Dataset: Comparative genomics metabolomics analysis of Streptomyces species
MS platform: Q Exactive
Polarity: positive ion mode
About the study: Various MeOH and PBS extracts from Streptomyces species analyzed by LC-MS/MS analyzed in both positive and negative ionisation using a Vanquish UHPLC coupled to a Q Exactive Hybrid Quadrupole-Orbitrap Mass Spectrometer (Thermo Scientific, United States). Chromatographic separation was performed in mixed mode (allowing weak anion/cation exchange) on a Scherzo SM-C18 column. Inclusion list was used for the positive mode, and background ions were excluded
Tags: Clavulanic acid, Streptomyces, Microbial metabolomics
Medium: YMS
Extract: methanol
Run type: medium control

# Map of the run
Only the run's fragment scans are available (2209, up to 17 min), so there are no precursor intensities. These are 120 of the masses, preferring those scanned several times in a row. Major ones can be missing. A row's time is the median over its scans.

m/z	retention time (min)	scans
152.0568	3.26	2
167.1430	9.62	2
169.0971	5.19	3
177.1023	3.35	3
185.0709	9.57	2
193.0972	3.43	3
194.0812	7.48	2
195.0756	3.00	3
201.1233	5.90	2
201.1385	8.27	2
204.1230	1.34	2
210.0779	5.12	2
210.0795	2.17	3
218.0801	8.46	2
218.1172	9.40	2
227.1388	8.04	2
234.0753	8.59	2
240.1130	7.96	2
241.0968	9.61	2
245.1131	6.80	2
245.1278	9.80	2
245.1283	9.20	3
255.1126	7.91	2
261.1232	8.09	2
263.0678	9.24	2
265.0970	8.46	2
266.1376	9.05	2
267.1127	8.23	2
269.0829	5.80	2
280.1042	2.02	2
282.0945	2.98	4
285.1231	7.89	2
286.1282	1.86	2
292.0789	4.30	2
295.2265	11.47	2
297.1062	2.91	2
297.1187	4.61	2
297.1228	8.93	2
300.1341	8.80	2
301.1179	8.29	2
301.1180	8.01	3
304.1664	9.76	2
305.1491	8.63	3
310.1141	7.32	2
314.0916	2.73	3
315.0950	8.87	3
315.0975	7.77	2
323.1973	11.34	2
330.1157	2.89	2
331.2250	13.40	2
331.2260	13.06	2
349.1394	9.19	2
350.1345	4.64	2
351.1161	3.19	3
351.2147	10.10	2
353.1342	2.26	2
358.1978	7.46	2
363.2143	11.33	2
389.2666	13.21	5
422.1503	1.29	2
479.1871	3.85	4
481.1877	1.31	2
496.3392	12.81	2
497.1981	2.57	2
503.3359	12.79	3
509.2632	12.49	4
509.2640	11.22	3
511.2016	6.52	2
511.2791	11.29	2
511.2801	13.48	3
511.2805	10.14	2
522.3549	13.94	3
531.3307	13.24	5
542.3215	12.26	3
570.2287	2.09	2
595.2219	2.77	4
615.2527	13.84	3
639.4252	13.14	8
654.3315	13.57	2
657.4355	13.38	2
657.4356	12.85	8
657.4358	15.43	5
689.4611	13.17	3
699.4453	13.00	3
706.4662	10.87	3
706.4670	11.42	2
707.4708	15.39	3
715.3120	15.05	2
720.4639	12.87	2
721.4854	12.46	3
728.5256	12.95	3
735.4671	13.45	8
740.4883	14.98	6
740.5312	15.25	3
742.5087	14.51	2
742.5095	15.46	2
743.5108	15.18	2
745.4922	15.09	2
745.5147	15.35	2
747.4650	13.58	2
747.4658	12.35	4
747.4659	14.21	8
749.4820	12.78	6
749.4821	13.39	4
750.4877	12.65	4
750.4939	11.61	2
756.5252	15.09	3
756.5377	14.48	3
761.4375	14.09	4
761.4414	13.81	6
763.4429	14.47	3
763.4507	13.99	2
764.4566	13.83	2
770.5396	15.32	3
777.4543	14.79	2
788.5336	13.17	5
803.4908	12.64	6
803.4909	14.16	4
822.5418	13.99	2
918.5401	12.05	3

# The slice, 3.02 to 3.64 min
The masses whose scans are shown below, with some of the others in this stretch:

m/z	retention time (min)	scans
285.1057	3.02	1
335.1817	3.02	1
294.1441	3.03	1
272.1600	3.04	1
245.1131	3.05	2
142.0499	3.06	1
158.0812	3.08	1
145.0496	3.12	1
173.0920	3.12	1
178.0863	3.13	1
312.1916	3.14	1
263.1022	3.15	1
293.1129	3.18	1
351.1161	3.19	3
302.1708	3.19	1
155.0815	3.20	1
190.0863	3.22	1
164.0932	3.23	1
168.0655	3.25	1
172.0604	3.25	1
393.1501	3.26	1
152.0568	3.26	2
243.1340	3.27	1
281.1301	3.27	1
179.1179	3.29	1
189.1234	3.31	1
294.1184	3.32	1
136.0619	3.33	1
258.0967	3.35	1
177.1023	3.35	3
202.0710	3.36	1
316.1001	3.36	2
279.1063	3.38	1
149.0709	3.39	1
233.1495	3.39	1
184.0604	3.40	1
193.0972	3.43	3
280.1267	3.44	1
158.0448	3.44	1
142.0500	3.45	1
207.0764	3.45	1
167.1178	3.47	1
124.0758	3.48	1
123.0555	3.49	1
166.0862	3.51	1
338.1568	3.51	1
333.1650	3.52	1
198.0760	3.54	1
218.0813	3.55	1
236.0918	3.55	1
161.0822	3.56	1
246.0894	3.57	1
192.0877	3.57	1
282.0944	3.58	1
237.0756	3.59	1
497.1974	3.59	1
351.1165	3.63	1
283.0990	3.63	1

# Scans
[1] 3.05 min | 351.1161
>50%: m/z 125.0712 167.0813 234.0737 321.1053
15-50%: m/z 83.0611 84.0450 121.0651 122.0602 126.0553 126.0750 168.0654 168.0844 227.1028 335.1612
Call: Mass differences fit CH2O to 321.1053. Small ions: 168.0654 C8H10NO3+, 167.0813 C8H11N2O2+, 126.0553 C6H8NO2+, 125.0712 C6H9N2O+, 122.0602 C7H8NO+, 121.0651 C8H9O+. Ranked ion formulas (unconfirmed): C14H20N2NaO7+ 0.16.

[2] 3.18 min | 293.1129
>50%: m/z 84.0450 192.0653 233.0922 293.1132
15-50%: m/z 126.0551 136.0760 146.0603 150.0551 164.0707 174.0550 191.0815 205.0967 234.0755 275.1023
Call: The ion is C14H17N2O5+.
Assigned peaks: m/z 84.0450 C4H6NO+; m/z 126.0551 C6H8NO2+; m/z 136.0760 C8H10NO+; m/z 146.0603 C9H8NO+; m/z 150.0551 C8H8NO2+; m/z 164.0707 C9H10NO2+; m/z 174.0550 C10H8NO2+; m/z 191.0815 C10H11N2O2+; m/z 192.0653 C10H10NO3+; m/z 205.0967 C11H13N2O2+ loss of C3H4O3; m/z 233.0922 C12H13N2O3+ loss of C2H4O2; m/z 234.0755 C12H12NO4+ loss of C2H5NO; m/z 275.1023 C14H15N2O4+ loss of H2O; m/z 293.1132 precursor

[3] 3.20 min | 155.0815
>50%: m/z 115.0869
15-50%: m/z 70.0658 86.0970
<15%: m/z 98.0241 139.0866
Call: The ion is C7H11N2O2+.
Assigned peaks: m/z 70.0658 C4H8N+ loss of C3H3NO2; m/z 98.0241 C4H4NO2+ loss of C3H7N

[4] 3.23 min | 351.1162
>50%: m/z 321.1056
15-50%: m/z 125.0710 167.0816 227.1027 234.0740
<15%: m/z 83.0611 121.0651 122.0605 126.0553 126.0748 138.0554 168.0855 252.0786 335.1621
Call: Mass differences fit CH2O to 321.1056. Small ions: 167.0816 C8H11N2O2+, 138.0554 C7H8NO2+, 126.0553 C6H8NO2+, 125.0710 C6H9N2O+, 122.0605 C7H8NO+, 121.0651 C8H9O+. Ranked ion formulas (unconfirmed): C14H20N2NaO7+ 0.13.

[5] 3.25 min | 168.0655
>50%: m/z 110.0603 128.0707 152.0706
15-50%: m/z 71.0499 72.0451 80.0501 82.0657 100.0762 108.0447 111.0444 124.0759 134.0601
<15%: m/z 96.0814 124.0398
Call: The ion is C8H10NO3+.
Assigned peaks: m/z 71.0499 C4H7O+ loss of C4H3NO2; m/z 72.0451 C3H6NO+ loss of C5H4O2; m/z 80.0501 C5H6N+ loss of C3H4O3; m/z 82.0657 C5H8N+ loss of C3H2O3; m/z 96.0814 C6H10N+ loss of C2O3; m/z 108.0447 C6H6NO+ loss of C2H4O2; m/z 110.0603 C6H8NO+ loss of C2H2O2; m/z 111.0444 C6H7O2+ loss of C2H3NO; m/z 124.0398 C6H6NO2+ loss of C2H4O; m/z 124.0759 C7H10NO+ loss of CO2

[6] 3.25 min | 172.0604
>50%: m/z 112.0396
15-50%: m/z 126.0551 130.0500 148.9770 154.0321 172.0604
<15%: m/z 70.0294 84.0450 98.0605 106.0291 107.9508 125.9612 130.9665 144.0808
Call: The ion is C7H10NO4+.
Assigned peaks: m/z 70.0294 C3H4NO+; m/z 84.0450 C4H6NO+ loss of C3H4O3; m/z 98.0605 C5H8NO+ loss of C2H2O3; m/z 106.0291 C6H4NO+; m/z 112.0396 C5H6NO2+ loss of C2H4O2; m/z 126.0551 C6H8NO2+ loss of CH2O2; m/z 130.0500 C5H8NO3+ loss of C2H2O; m/z 172.0604 precursor

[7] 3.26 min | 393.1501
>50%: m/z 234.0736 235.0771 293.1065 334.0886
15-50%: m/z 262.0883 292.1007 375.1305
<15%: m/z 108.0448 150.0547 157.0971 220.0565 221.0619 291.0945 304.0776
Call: Small ions: 157.0971 C7H13N2O2+, 150.0547 C8H8NO2+, 108.0448 C6H6NO+.

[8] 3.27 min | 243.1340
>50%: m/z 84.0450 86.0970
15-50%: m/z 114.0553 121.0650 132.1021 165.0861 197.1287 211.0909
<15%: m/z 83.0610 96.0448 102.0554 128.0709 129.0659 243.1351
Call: The ion is C11H19N2O4+. Likely class: Carboxylic acids and derivatives.
Assigned peaks: m/z 83.0610 C4H7N2+; m/z 84.0450 C4H6NO+; m/z 86.0970 C5H12N+; m/z 96.0448 C5H6NO+; m/z 102.0554 C4H8NO2+; m/z 114.0553 C5H8NO2+; m/z 121.0650 C8H9O+; m/z 128.0709 C6H10NO2+; m/z 129.0659 C5H9N2O2+; m/z 132.1021 C6H14NO2+; m/z 197.1287 C10H17N2O2+ loss of CH2O2; m/z 243.1351 precursor

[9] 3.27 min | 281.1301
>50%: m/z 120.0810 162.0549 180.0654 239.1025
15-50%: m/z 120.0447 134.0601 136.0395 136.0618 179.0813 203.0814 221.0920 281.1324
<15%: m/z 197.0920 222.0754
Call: Small ions: 136.0618 C5H6N5+, 120.0810 C8H10N+. Possible markers: 136.0618 (protonated adenine), 120.0810 (phenylalanine immonium).

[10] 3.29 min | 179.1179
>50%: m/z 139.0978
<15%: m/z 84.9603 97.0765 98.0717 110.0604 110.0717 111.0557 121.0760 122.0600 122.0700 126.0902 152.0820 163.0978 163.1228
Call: The ion is C10H15N2O+. This scan alone may not settle the call.

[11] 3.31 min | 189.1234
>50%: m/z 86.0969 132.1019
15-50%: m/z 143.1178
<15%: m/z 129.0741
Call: C8H17N2O3+; most likely C8H16N2O3 as [M+H]+. No structure assigned. Likely class: Carboxylic acids and derivatives.
Assigned peaks: m/z 86.0969 C5H12N+; m/z 132.1019 C6H14NO2+ loss of C2H3NO; m/z 143.1178 C7H15N2O+ loss of CH2O2
Candidates for C8H16N2O3 [M+H]+, with the chance of each: Gly-Ile, CCC(C)C(NC(=O)CN)C(=O)O: 16%; Gly-Leu, CC(C)CC(NC(=O)CN)C(=O)O: 12%; something else: 72%

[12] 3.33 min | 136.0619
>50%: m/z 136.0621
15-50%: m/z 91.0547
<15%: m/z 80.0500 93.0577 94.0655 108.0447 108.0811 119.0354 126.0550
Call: The ion is C5H6N5+.

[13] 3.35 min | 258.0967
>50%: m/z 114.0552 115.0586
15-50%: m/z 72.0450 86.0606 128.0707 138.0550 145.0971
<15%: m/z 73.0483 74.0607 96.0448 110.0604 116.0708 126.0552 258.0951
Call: Tentative composition C11H16NO6+. This ion alone may not settle the call.
Assigned peaks: m/z 72.0450 C3H6NO+; m/z 74.0607 C3H8NO+; m/z 86.0606 C4H8NO+; m/z 96.0448 C5H6NO+; m/z 110.0604 C6H8NO+; m/z 114.0552 C5H8NO2+; m/z 116.0708 C5H10NO2+; m/z 126.0552 C6H8NO2+; m/z 128.0707 C6H10NO2+; m/z 138.0550 C7H8NO2+; m/z 258.0951 precursor

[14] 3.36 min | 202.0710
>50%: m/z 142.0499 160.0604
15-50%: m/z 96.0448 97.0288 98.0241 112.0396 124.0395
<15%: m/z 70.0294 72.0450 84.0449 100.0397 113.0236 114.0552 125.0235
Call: The ion is C8H12NO5+.
Assigned peaks: m/z 70.0294 C3H4NO+; m/z 72.0450 C3H6NO+; m/z 84.0449 C4H6NO+; m/z 96.0448 C5H6NO+; m/z 97.0288 C5H5O2+; m/z 98.0241 C4H4NO2+; m/z 100.0397 C4H6NO2+; m/z 112.0396 C5H6NO2+ loss of C3H6O3; m/z 113.0236 C5H5O3+ loss of C3H7NO2; m/z 114.0552 C5H8NO2+ loss of C3H4O3; m/z 124.0395 C6H6NO2+ loss of C2H6O3; m/z 125.0235 C6H5O3+ loss of C2H7NO2; m/z 142.0499 C6H8NO3+ loss of C2H4O2; m/z 160.0604 C6H10NO4+ loss of C2H2O

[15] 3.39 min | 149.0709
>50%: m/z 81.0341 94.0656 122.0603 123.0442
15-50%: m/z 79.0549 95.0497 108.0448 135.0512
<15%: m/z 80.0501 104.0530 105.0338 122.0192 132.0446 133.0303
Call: The ion is C8H9N2O+.
Assigned peaks: m/z 79.0549 C6H7+ loss of C2H2N2O; m/z 80.0501 C5H6N+ loss of C3H3NO; m/z 81.0341 C5H5O+ loss of C3H4N2; m/z 94.0656 C6H8N+ loss of C2HNO; m/z 95.0497 C6H7O+ loss of C2H2N2; m/z 105.0338 C7H5O+ loss of CH4N2; m/z 108.0448 C6H6NO+ loss of C2H3N; m/z 122.0603 C7H8NO+ loss of HCN; m/z 132.0446 C8H6NO+ loss of NH3

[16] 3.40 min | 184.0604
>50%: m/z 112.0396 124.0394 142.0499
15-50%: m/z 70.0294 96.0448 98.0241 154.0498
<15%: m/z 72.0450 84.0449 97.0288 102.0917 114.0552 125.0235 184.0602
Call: The ion is C8H10NO4+.
Assigned peaks: m/z 70.0294 C3H4NO+; m/z 72.0450 C3H6NO+; m/z 84.0449 C4H6NO+; m/z 96.0448 C5H6NO+ loss of C3H4O3; m/z 97.0288 C5H5O2+ loss of C3H5NO2; m/z 98.0241 C4H4NO2+ loss of C4H6O2; m/z 112.0396 C5H6NO2+ loss of C3H4O2; m/z 114.0552 C5H8NO2+ loss of C3H2O2; m/z 124.0394 C6H6NO2+ loss of C2H4O2; m/z 125.0235 C6H5O3+ loss of C2H5NO; m/z 142.0499 C6H8NO3+ loss of C2H2O; m/z 154.0498 C7H8NO3+ loss of CH2O; m/z 184.0602 precursor

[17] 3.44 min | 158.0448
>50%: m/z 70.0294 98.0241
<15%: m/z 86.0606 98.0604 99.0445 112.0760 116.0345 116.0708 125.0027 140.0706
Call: The ion is C6H8NO4+.
Assigned peaks: m/z 70.0294 C3H4NO+ loss of C3H4O3; m/z 86.0606 C4H8NO+ loss of C2O3; m/z 98.0241 C4H4NO2+ loss of C2H4O2; m/z 116.0345 C4H6NO3+ loss of C2H2O

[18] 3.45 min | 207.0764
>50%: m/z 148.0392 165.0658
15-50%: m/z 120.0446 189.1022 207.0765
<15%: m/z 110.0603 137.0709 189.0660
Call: The ion is C10H11N2O3+.
Assigned peaks: m/z 110.0603 C6H8NO+ loss of C4H3NO2; m/z 120.0446 C7H6NO+ loss of C3H5NO2; m/z 137.0709 C7H9N2O+ loss of C3H2O2; m/z 148.0392 C8H6NO2+ loss of C2H5NO; m/z 165.0658 C8H9N2O2+ loss of C2H2O; m/z 207.0765 precursor

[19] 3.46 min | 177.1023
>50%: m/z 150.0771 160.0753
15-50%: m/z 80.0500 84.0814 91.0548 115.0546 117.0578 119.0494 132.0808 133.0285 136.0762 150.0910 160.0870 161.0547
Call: Tentative composition C10H13N2O+.
Assigned peaks: m/z 80.0500 C5H6N+ loss of C5H7NO; m/z 84.0814 C5H10N+ loss of C5H3NO; m/z 91.0548 C7H7+ loss of C3H6N2O; m/z 115.0546 C9H7+ loss of CH6N2O; m/z 117.0578 C8H7N+•; m/z 119.0494 C8H7O+ loss of C2H6N2; m/z 132.0808 C9H10N+ loss of CH3NO; m/z 136.0762 C8H10NO+ loss of C2H3N; m/z 150.0910 C9H12NO+ loss of HCN; m/z 160.0753 C10H10NO+ loss of NH3

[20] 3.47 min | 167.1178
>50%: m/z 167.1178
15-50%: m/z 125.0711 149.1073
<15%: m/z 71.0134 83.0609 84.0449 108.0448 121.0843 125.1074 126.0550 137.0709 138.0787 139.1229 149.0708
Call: C9H15N2O+; most likely C9H14N2O as [M+H]+. No structure assigned.
Assigned peaks: m/z 83.0609 C4H7N2+ loss of C5H8O; m/z 84.0449 C4H6NO+ loss of C5H9N; m/z 108.0448 C6H6NO+ loss of C3H9N; m/z 125.0711 C6H9N2O+ loss of C3H6; m/z 125.1074 C7H13N2+ loss of C2H2O; m/z 137.0709 C7H9N2O+ loss of C2H6; m/z 138.0787 C7H10N2O+•; m/z 139.1229 C8H15N2+ loss of CO; m/z 149.1073 C9H13N2+ loss of H2O; m/z 167.1178 precursor

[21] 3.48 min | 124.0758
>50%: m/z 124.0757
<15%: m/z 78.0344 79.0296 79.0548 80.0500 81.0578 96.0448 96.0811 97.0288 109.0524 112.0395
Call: The ion is C7H10NO+.

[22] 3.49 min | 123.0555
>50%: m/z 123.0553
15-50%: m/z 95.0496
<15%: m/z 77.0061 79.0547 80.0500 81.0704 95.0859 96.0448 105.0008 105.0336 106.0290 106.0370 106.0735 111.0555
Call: [M+H]+ of C6H6N2O, probably Nicotinamide, NC(=O)c1cccnc1.

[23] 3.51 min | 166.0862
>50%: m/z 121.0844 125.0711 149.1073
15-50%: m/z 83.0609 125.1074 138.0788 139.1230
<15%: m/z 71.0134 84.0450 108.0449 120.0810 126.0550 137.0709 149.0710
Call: C9H12NO2+; most likely C9H11NO2 as [M+H]+. No structure assigned. Much of the strong signal is not assigned to this ion.

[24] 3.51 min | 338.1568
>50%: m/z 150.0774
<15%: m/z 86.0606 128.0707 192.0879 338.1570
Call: C13H20N7O4+; most likely C13H19N7O4 as [M+H]+. No structure assigned. Likely class: Purine nucleosides.
Assigned peaks: m/z 86.0606 C4H8NO+; m/z 128.0707 C6H10NO2+; m/z 150.0774 C6H8N5+; m/z 192.0879 C8H10N5O+; m/z 338.1570 precursor

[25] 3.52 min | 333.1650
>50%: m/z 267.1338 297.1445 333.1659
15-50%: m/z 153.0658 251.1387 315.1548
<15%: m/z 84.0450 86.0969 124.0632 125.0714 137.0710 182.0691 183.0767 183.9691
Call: Ion C14H25N2O7+; neutral C14H24N2O7, RDBE 4; structure open.
Assigned peaks: m/z 84.0450 C4H6NO+; m/z 86.0969 C5H12N+; m/z 125.0714 C6H9N2O+; m/z 137.0710 C7H9N2O+; m/z 153.0658 C7H9N2O2+; m/z 183.0767 C8H11N2O3+; m/z 251.1387 C13H19N2O3+; m/z 267.1338 C13H19N2O4+; m/z 297.1445 C14H21N2O5+ loss of 2 H2O; m/z 315.1548 C14H23N2O6+ loss of H2O; m/z 333.1659 precursor

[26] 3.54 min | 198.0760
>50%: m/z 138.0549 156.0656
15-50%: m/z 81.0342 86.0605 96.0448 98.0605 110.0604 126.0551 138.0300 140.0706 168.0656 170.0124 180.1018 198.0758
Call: The ion is C9H12NO4+.
Assigned peaks: m/z 81.0342 C5H5O+; m/z 86.0605 C4H8NO+; m/z 96.0448 C5H6NO+; m/z 98.0605 C5H8NO+; m/z 110.0604 C6H8NO+ loss of C3H4O3; m/z 126.0551 C6H8NO2+ loss of C3H4O2; m/z 138.0549 C7H8NO2+ loss of C2H4O2; m/z 140.0706 C7H10NO2+ loss of C2H2O2; m/z 156.0656 C7H10NO3+ loss of C2H2O; m/z 168.0656 C8H10NO3+ loss of CH2O; m/z 198.0758 precursor

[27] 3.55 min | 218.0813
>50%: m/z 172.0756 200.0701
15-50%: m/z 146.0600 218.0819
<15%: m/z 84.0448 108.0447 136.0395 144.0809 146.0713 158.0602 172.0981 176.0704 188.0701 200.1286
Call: C12H12NO3+; most likely C12H11NO3 as [M+H]+. No structure assigned.
Assigned peaks: m/z 84.0448 C4H6NO+; m/z 108.0447 C6H6NO+; m/z 136.0395 C7H6NO2+ loss of C5H6O; m/z 144.0809 C10H10N+ loss of C2H2O3; m/z 146.0600 C9H8NO+ loss of C3H4O2; m/z 158.0602 C10H8NO+ loss of C2H4O2; m/z 172.0756 C11H10NO+ loss of CH2O2; m/z 176.0704 C10H10NO2+ loss of C2H2O; m/z 188.0701 C11H10NO2+ loss of CH2O; m/z 200.0701 C12H10NO2+ loss of H2O; m/z 218.0819 precursor

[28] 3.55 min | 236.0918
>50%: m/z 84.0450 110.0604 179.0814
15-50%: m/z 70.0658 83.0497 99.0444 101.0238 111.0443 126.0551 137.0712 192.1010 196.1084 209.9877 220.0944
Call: Tentative composition C12H14NO4+.
Assigned peaks: m/z 70.0658 C4H8N+; m/z 83.0497 C5H7O+; m/z 84.0450 C4H6NO+; m/z 99.0444 C5H7O2+; m/z 101.0238 C4H5O3+; m/z 110.0604 C6H8NO+; m/z 111.0443 C6H7O2+; m/z 126.0551 C6H8NO2+

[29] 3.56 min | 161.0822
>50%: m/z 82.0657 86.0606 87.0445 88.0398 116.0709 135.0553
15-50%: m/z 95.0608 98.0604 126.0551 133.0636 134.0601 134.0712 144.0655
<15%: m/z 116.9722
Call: Tentative composition C8H9N4+. The call may need more than this one scan. Much of the strong signal is not assigned to this ion.

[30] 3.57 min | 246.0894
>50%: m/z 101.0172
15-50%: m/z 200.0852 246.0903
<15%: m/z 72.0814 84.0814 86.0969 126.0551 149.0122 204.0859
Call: C9H16N3O3S+; most likely C9H15N3O3S as [M+H]+. No structure assigned. Likely class: Carboxylic acids and derivatives.
Assigned peaks: m/z 101.0172 C3H5N2S+; m/z 200.0852 C8H14N3OS+ loss of CH2O2; m/z 246.0903 precursor
Candidates for C9H15N3O3S [M+H]+, with the chance of each: CC(C)C(NC(=O)C1CSC(N)=N1)C(=O)O (in silico): 21%; something else: 79%

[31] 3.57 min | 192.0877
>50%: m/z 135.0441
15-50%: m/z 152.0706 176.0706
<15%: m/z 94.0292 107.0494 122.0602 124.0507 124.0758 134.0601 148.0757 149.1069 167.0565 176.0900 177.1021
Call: Tentative composition C8H10N5O+. This scan alone may not settle the call.

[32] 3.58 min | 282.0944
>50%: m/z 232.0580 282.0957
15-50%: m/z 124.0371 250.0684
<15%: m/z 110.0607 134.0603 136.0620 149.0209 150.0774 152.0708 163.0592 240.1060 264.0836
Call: Tentative composition C11H17NNaO6+.
Assigned peaks: m/z 124.0371 C4H7NNaO2+; m/z 149.0209 C6H6NaO3+; m/z 152.0708 C8H10NO2+; m/z 250.0684 C10H13NNaO5+ loss of CH4O; m/z 282.0957 precursor

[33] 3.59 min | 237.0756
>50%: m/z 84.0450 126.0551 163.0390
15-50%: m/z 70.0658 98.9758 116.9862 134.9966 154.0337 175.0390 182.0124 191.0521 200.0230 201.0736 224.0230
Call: Small ions: 126.0551 C6H8NO2+, 84.0450 C4H6NO+. Possible markers: 84.0450 (glutamate or glutamine fragment).

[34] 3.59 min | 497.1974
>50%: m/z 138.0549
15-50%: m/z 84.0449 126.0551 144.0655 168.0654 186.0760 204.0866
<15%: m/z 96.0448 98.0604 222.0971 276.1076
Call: [M+H]+, C19H32N2O13, N(C(C)=O)C1C(O)OC(CO)C(OC2OC(CO)C(O)C(O)C2NC(C)=O)C1OC(C)C(=O)O, (NAG)(NAM)-None [level 2]. Compound class: Organic oxygen compounds / Organooxygen compounds.
Assigned peaks: m/z 84.0449 C4H6NO+; m/z 98.0604 C5H8NO+; m/z 126.0551 C6H8NO2+; m/z 138.0549 C7H8NO2+; m/z 144.0655 C6H10NO3+; m/z 168.0654 C8H10NO3+; m/z 186.0760 C8H12NO4+; m/z 204.0866 C8H14NO5+ HexNAc oxonium; m/z 276.1076 C11H18NO7+ from *C1C(CO)OC(O)C(NC(C)=O)C1OC(C)C(=O)O

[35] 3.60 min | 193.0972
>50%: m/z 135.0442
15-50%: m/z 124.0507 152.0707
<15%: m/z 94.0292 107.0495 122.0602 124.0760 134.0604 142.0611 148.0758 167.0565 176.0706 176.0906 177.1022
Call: The ion is C10H13N2O2+. This scan alone may not settle the call.
Assigned peaks: m/z 94.0292 C5H4NO+ loss of C5H9NO; m/z 107.0495 C7H7O+ loss of C3H6N2O; m/z 122.0602 C7H8NO+ loss of C3H5NO; m/z 124.0760 C7H10NO+ loss of C3H3NO; m/z 134.0604 C8H8NO+ loss of C2H5NO; m/z 135.0442 C8H7O2+ loss of C2H6N2; m/z 148.0758 C9H10NO+ loss of CH3NO; m/z 152.0707 C8H10NO2+ loss of C2H3N; m/z 176.0706 C10H10NO2+ loss of NH3

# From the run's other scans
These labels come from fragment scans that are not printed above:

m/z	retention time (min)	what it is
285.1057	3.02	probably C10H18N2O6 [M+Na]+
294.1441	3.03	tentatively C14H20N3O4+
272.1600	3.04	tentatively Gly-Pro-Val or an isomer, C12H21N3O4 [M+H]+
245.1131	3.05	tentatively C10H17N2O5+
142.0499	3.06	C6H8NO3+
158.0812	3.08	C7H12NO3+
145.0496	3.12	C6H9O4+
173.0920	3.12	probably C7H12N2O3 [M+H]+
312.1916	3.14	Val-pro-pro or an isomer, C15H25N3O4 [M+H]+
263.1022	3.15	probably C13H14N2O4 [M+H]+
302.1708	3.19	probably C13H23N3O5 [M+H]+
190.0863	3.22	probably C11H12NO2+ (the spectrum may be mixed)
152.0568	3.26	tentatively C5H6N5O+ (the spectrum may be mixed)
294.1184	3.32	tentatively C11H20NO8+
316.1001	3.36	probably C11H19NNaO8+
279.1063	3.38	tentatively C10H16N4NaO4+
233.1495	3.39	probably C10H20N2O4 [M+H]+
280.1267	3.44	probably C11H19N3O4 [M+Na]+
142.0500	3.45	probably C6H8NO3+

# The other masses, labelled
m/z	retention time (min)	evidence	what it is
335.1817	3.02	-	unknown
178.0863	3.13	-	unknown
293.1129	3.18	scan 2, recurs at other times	C14H17N2O5+ (perhaps background, or a peak's tail)
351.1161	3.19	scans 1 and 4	unknown
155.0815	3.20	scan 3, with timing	probably [M+H-H2O]+ of the molecule that gives 173.0920 (C7H12N2O3)
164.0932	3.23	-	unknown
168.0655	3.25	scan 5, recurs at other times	C8H10NO3+ (perhaps background, or a peak's tail)
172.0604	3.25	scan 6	C7H10NO4+
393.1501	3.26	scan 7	unknown
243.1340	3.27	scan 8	C11H19N2O4+
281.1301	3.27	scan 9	unknown
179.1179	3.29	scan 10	probably C10H15N2O+
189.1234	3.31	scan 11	probably C8H16N2O3 [M+H]+
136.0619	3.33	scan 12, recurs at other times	probably C5H6N5+ (perhaps background, or a peak's tail)
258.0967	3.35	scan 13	tentatively C11H16NO6+
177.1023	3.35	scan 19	tentatively C10H13N2O+
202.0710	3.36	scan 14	C8H12NO5+
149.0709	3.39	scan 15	C8H9N2O+
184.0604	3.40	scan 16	C8H10NO4+
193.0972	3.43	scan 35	probably C10H13N2O2+
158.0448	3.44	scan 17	C6H8NO4+
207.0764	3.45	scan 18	C10H11N2O3+
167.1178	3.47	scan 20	probably C9H14N2O [M+H]+
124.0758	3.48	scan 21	probably C7H10NO+
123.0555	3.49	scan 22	likely Nicotinamide, C6H6N2O [M+H]+
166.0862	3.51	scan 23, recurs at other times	probably C9H11NO2 [M+H]+ (the spectrum may be mixed) (perhaps background, or a peak's tail)
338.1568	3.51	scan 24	probably C13H19N7O4 [M+H]+
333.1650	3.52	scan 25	C14H25N2O7+
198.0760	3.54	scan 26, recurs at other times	C9H12NO4+ (perhaps background, or a peak's tail)
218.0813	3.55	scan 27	probably C12H11NO3 [M+H]+
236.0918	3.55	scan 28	tentatively C12H14NO4+
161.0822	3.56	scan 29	tentatively C8H9N4+ (the spectrum may be mixed)
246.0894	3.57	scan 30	probably C9H15N3O3S [M+H]+
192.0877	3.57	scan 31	tentatively C8H10N5O+
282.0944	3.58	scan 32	tentatively C11H17NNaO6+
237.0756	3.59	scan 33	unknown
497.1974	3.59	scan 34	putatively (NAG)(NAM)-None, C19H32N2O13 [M+H]+
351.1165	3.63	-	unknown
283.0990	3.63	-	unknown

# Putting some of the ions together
- At 3.12 min, 2 masses probably come from one molecule, C7H12N2O3: 173.0920 [M+H]+ and 155.0815 [M+H-H2O]+.